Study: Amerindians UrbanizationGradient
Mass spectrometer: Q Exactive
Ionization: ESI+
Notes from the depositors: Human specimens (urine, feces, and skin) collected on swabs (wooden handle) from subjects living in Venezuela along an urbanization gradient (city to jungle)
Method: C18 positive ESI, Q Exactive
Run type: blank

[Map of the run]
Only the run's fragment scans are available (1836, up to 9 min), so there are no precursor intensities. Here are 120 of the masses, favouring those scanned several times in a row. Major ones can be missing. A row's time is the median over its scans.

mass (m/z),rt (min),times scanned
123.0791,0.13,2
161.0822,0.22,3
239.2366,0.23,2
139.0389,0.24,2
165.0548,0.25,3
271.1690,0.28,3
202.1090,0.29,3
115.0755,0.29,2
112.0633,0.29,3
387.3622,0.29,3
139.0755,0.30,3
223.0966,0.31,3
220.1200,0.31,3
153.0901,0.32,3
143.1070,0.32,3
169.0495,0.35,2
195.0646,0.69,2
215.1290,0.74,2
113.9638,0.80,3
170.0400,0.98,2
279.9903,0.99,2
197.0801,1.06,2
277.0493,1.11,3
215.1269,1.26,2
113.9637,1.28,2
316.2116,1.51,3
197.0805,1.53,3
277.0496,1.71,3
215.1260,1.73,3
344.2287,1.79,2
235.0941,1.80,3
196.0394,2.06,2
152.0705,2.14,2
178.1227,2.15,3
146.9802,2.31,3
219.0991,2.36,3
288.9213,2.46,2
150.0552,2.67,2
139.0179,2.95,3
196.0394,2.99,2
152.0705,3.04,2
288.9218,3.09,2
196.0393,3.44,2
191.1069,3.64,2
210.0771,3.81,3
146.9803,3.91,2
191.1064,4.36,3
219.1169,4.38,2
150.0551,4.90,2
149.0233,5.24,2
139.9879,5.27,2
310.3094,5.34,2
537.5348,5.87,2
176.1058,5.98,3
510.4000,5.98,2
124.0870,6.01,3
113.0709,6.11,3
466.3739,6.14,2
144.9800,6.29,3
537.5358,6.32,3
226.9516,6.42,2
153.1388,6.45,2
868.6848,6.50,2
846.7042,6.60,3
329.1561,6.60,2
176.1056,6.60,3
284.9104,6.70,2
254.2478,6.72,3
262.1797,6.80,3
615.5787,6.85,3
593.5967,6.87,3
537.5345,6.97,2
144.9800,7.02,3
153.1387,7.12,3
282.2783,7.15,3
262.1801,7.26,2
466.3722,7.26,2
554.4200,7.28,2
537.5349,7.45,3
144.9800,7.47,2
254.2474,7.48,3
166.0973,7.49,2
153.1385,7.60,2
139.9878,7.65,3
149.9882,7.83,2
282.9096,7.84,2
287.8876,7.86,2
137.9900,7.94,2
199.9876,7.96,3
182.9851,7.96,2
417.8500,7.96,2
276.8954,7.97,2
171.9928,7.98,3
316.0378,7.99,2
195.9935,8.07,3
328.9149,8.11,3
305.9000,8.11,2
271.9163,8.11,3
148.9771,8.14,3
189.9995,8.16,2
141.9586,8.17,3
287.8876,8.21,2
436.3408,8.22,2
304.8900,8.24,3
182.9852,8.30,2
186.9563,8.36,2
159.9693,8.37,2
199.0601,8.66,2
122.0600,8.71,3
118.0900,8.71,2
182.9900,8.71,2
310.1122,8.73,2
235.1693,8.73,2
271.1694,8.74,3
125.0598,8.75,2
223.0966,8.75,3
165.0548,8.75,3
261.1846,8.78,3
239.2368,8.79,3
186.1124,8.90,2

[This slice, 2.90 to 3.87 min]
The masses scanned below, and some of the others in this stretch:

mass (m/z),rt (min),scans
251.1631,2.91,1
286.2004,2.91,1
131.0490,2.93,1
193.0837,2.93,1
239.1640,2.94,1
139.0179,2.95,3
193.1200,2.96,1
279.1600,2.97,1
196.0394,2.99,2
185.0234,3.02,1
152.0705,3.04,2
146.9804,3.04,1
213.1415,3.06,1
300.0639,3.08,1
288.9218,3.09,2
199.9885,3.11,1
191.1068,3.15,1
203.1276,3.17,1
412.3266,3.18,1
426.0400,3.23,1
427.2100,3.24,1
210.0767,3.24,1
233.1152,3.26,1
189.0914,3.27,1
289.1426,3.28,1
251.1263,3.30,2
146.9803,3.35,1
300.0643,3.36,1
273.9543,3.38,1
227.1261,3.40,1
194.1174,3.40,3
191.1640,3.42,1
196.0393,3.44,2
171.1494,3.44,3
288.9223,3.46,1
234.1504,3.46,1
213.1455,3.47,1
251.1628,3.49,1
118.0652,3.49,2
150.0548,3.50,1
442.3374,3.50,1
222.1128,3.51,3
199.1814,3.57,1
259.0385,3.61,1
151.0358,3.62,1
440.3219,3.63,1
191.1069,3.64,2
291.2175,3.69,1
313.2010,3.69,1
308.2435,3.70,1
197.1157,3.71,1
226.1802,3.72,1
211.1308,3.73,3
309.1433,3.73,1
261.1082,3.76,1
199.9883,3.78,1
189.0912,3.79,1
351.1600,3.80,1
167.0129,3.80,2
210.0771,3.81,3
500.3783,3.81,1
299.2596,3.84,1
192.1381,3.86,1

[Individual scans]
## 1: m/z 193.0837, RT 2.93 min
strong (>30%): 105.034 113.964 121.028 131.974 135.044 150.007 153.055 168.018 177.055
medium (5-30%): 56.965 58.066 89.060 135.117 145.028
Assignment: Tentative composition C9H14NaO3+. This ion alone may not settle the call. Much of the strong signal is not assigned to this ion.

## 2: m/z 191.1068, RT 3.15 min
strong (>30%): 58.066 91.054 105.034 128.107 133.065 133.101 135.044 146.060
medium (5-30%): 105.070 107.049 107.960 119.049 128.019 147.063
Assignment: Ion formula C12H15O2+; adduct and structure open.
Peaks: 135.044: C8H7O2+; 133.101: C10H13+; 133.065: C9H9O+; 119.049: C8H7O+; 107.049: C7H7O+; 105.070: C8H9+; 105.034: C7H5O+; 91.054: C7H7+

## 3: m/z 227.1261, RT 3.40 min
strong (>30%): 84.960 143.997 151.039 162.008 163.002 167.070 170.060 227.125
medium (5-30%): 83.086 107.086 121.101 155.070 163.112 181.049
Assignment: Tentative composition C10H20NaO4+. This spectrum alone may not be enough to confirm it. Much of the strong signal is not assigned to this ion.

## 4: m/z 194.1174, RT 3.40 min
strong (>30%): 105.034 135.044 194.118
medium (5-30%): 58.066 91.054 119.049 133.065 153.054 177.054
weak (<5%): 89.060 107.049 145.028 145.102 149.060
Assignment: Tentative composition C11H16NO2+.
Peaks: 194.118: C11H16NO2+ (precursor); 149.060: C9H9O2+; 135.044: C8H7O2+; 133.065: C9H9O+; 119.049: C8H7O+; 107.049: C7H7O+; 105.034: C7H5O+; 91.054: C7H7+; 58.066: C3H8N+

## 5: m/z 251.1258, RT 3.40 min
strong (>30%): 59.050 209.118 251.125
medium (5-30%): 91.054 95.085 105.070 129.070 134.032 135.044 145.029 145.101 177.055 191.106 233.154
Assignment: By mass alone: 145.101 C11H13+, 129.070 C10H9+, 95.085 C7H11+, 59.050 C3H7O+. Formula: undetermined. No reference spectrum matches.

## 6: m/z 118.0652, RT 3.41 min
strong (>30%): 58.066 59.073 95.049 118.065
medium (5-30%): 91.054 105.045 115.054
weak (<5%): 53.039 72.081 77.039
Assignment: Ion formula C8H8N+; adduct and structure open.

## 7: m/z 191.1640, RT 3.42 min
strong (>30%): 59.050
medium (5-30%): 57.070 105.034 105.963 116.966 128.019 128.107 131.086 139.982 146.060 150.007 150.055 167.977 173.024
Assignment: C10H23O3+; most likely C10H22O3 as [M+H]+. No structure assigned. Class: Organooxygen compounds.
Peaks: 59.050: C3H7O+; 57.070: C4H9+

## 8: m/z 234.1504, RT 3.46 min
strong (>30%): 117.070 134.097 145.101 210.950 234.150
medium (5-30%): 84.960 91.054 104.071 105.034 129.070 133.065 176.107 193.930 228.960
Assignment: Tentative composition C14H20NO2+.
Peaks: 234.150: C14H20NO2+ (precursor); 176.107: C11H14NO+; 145.101: C11H13+; 134.097: C9H12N+; 133.065: C9H9O+; 129.070: C10H9+; 117.070: C9H9+; 105.034: C7H5O+; 104.071: C4H10NO2+; 91.054: C7H7+

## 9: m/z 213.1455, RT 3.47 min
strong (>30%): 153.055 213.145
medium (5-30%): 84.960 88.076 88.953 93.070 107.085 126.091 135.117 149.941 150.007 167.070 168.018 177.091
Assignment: Comes out with scan 7, and the two masses fit one molecule, C10H22O3, as [M+H]+ there and [M+Na]+ here. That would make the ion C10H22NaO3+.

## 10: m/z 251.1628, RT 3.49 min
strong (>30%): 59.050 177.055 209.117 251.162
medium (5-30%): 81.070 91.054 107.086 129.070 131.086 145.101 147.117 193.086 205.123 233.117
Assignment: By mass alone: 147.117 C11H15+, 145.101 C11H13+, 107.086 C8H11+, 91.054 C7H7+, 81.070 C6H9+, 59.050 C3H7O+. Commonly read as 91.054 (benzyl or tropylium), though other structures fit. Formula: undetermined. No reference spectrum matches.

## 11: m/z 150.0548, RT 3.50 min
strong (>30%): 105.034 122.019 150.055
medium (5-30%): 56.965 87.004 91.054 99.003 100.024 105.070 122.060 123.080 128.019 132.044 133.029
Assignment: Ion formula C8H8NO2+; adduct and structure open.

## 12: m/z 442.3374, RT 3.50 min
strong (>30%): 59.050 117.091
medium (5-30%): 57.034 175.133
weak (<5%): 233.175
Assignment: Likely PPG (7), CC(O)COC(C)COC(C)COC(C)COC(C)COC(C)COC(C)CO (C21H44O8, [M+NH4]+). Class: Organooxygen compounds.
Ranked candidates for C21H44O8 [M+NH4]+: PPG (7), CC(O)COC(C)COC(C)COC(C)COC(C)COC(C)COC(C)CO: 0.86; CC(O)COCC(C)OCC(C)OCC(C)OCC(C)OCC(C)OCC(C)O: 0.03; other: 0.11
Peaks: 233.175: C12H25O4+; 175.133: C9H19O3+; 117.091: C6H13O2+; 59.050: C3H7O+; 57.034: C3H5O+

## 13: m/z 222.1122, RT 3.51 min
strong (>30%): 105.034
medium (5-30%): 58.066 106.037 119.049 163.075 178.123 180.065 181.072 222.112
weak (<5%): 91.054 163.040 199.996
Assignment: C12H16NO3+; most likely C12H15NO3 as [M+H]+. No structure assigned. A better scan would help confirm this.
Ranked candidates for C12H15NO3 [M+H]+: N-[3-(4-hydroxy-3-methoxyphenyl)prop-2-enyl]acetamide, COc1cc(C=CCNC(C)=O)ccc1O: 0.44; N-[3-(3-hydroxy-4-methoxyphenyl)prop-2-enyl]acetamide, COc1ccc(C=CCNC(C)=O)cc1O: 0.05; other: 0.51
Peaks: 222.112: C12H16NO3+ (precursor); 180.065: C9H10NO3+; 178.123: C11H16NO+; 163.075: C10H11O2+; 163.040: C9H7O3+; 119.049: C8H7O+; 105.034: C7H5O+; 91.054: C7H7+; 58.066: C3H8N+

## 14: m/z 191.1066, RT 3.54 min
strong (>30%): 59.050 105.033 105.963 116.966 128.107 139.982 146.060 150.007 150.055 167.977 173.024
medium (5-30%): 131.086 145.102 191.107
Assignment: Tentative composition C12H15O2+. Much of the strong signal is not assigned to this ion.

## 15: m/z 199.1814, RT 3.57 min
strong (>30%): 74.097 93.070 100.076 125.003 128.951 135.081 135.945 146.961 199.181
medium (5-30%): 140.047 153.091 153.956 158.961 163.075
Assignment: Tentative composition C11H23N2O+. This spectrum alone may not be enough to confirm it. Much of the strong signal is not assigned to this ion.

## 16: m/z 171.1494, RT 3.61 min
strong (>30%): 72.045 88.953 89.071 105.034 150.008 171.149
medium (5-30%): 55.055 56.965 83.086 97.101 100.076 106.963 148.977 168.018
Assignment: Ion formula C9H19N2O+; adduct and structure open. A better scan would help confirm this.

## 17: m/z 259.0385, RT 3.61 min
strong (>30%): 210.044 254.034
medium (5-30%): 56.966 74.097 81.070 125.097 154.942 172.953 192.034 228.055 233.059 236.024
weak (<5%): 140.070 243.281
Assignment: Reads as metal adduct ion.

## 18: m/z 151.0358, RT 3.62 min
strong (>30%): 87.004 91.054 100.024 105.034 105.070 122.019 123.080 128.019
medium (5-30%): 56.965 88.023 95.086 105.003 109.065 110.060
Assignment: Formula: undetermined. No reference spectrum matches.

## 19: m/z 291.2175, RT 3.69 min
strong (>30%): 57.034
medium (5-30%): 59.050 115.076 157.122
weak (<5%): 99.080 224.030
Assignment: Tentatively C=CCOCC(C)OCC(C)OCC(C)OCC(C)O or a related isomer (C15H30O5, [M+H]+).
Ranked candidates for C15H30O5 [M+H]+: C=CCOCC(C)OCC(C)OCC(C)OCC(C)O: 0.40; 2-[2-[2-(2-prop-2-enoxypropoxy)propoxy]propoxy]propan-1-ol, C=CCOC(C)COC(C)COC(C)COC(C)CO: 0.18; other: 0.42
Peaks: 157.122: C9H17O2+; 115.076: C6H11O2+; 99.080: C6H11O+; 59.050: C3H7O+; 57.034: C3H5O+

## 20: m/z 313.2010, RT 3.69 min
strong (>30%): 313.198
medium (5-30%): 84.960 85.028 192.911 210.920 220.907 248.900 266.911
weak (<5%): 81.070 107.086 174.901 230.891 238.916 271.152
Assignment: By mass alone: 107.086 C8H11+, 85.028 C4H5O2+, 81.070 C6H9+. Formula: undetermined. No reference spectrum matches.

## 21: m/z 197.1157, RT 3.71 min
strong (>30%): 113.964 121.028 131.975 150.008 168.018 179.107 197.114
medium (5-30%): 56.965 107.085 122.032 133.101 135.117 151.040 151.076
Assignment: By mass alone: 135.117 C10H15+, 133.101 C10H13+, 107.085 C8H11+. Formula: undetermined. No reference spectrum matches.

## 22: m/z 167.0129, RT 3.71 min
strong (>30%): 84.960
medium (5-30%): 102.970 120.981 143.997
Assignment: Reads as inorganic or metal-containing ion.

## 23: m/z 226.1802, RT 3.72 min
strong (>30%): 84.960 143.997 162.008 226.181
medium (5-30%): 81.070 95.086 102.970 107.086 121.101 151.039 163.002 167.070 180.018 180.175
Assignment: Tentative composition C13H24NO2+. Much of the strong signal is not assigned to this ion.

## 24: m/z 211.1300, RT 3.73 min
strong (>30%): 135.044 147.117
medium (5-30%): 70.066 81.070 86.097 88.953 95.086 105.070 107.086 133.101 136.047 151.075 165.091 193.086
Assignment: Formula: undetermined. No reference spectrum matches.

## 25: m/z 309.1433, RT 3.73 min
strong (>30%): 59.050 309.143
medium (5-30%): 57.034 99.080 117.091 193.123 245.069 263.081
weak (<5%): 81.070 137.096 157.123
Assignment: By mass alone: 117.091 C6H13O2+, 99.080 C6H11O+, 81.070 C6H9+, 59.050 C3H7O+, 57.034 C3H5O+. Tentative formulas, best first: C15H21N2O5+ 0.24. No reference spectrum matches.

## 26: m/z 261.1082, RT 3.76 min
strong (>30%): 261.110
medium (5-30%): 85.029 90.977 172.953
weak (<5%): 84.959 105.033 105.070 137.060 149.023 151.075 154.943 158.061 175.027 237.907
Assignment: By mass alone: 105.070 C8H9+, 85.029 C4H5O2+. Formula: undetermined. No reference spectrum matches.

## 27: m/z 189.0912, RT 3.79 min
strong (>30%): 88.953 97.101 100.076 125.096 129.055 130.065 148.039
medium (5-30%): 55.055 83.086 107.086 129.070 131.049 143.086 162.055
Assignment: Tentative composition C12H13O2+. May be an in-source fragment.

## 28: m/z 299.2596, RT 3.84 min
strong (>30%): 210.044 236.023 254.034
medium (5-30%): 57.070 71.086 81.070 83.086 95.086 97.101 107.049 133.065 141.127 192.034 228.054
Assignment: C18H35O3+; most likely C18H34O3 as [M+H]+. No structure assigned. Much of the strong signal is not assigned to this ion.

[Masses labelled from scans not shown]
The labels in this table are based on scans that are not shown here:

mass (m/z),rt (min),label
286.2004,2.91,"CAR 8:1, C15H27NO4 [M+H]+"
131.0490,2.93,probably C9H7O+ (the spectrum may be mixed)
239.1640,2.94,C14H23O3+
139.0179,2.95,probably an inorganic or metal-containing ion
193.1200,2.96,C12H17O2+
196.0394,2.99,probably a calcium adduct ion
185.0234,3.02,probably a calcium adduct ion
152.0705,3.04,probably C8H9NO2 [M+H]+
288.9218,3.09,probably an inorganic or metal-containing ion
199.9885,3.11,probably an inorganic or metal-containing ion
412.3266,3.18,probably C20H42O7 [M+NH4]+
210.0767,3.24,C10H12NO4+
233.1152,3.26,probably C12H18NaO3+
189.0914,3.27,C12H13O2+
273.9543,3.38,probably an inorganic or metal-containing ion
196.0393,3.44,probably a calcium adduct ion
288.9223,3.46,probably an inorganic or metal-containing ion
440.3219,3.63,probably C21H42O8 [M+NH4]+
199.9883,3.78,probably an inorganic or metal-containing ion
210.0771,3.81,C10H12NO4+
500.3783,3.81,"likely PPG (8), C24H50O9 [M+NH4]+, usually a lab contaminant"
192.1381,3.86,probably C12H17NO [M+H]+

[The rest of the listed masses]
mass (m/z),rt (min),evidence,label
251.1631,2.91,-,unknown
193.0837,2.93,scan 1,tentatively C9H14NaO3+ (the spectrum may be mixed)
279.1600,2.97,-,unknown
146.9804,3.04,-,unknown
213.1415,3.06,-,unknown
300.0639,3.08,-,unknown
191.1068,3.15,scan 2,C12H15O2+
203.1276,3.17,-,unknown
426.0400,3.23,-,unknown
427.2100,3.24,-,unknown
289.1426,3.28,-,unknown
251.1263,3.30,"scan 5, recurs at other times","unknown (perhaps background, or a peak's tail)"
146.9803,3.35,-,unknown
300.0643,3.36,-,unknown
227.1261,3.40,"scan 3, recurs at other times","tentatively C10H20NaO4+ (the spectrum may be mixed) (perhaps background, or a peak's tail)"
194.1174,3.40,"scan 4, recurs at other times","tentatively C11H16NO2+ (perhaps background, or a peak's tail)"
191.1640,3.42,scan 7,probably C10H22O3 [M+H]+
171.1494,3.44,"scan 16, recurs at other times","probably C9H19N2O+ (perhaps background, or a peak's tail)"
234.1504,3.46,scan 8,tentatively C14H20NO2+
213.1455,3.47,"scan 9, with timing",probably [M+Na]+ of the molecule that gives 191.1640 (C10H22O3)
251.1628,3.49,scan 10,unknown
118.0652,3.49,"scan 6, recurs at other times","probably C8H8N+ (perhaps background, or a peak's tail)"
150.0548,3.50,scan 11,probably C8H8NO2+
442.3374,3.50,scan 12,"likely PPG (7), C21H44O8 [M+NH4]+, usually a lab contaminant"
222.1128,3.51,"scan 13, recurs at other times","probably C12H15NO3 [M+H]+ (perhaps background, or a peak's tail)"
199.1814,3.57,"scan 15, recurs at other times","tentatively C11H23N2O+ (the spectrum may be mixed) (perhaps background, or a peak's tail)"
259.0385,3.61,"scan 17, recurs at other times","probably a metal adduct ion (perhaps background, or a peak's tail)"
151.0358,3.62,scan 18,unknown
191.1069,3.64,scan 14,tentatively C12H15O2+ (the spectrum may be mixed)
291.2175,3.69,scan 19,"tentatively C=CCOCC(C)OCC(C)OCC(C)OCC(C)O or an isomer, C15H30O5 [M+H]+, usually a lab contaminant"
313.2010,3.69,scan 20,unknown
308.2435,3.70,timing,"probably [M+NH4]+ of the molecule that gives 291.2175 (tentatively C=CCOCC(C)OCC(C)OCC(C)OCC(C)O or an isomer), usually a lab contaminant"
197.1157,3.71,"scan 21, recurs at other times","unknown (perhaps background, or a peak's tail)"
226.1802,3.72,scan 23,tentatively C13H24NO2+ (the spectrum may be mixed)
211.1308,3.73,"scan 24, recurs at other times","unknown (perhaps background, or a peak's tail)"
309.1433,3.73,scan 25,unknown
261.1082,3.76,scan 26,unknown
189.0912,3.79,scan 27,tentatively C12H13O2+
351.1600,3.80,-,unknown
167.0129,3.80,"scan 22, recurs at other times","probably an inorganic or metal-containing ion (perhaps background, or a peak's tail)"
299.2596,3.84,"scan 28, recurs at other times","probably C18H34O3 [M+H]+ (the spectrum may be mixed) (perhaps background, or a peak's tail)"

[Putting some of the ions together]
- At 3.42 min, 2 masses probably come from one molecule, C10H22O3: 191.1640 [M+H]+ and 213.1455 [M+Na]+.
- At 3.69 min, 2 masses probably come from one molecule, tentatively C=CCOCC(C)OCC(C)OCC(C)OCC(C)O or an isomer (C15H30O5), usually a lab contaminant: 291.2175 [M+H]+ and 308.2435 [M+NH4]+.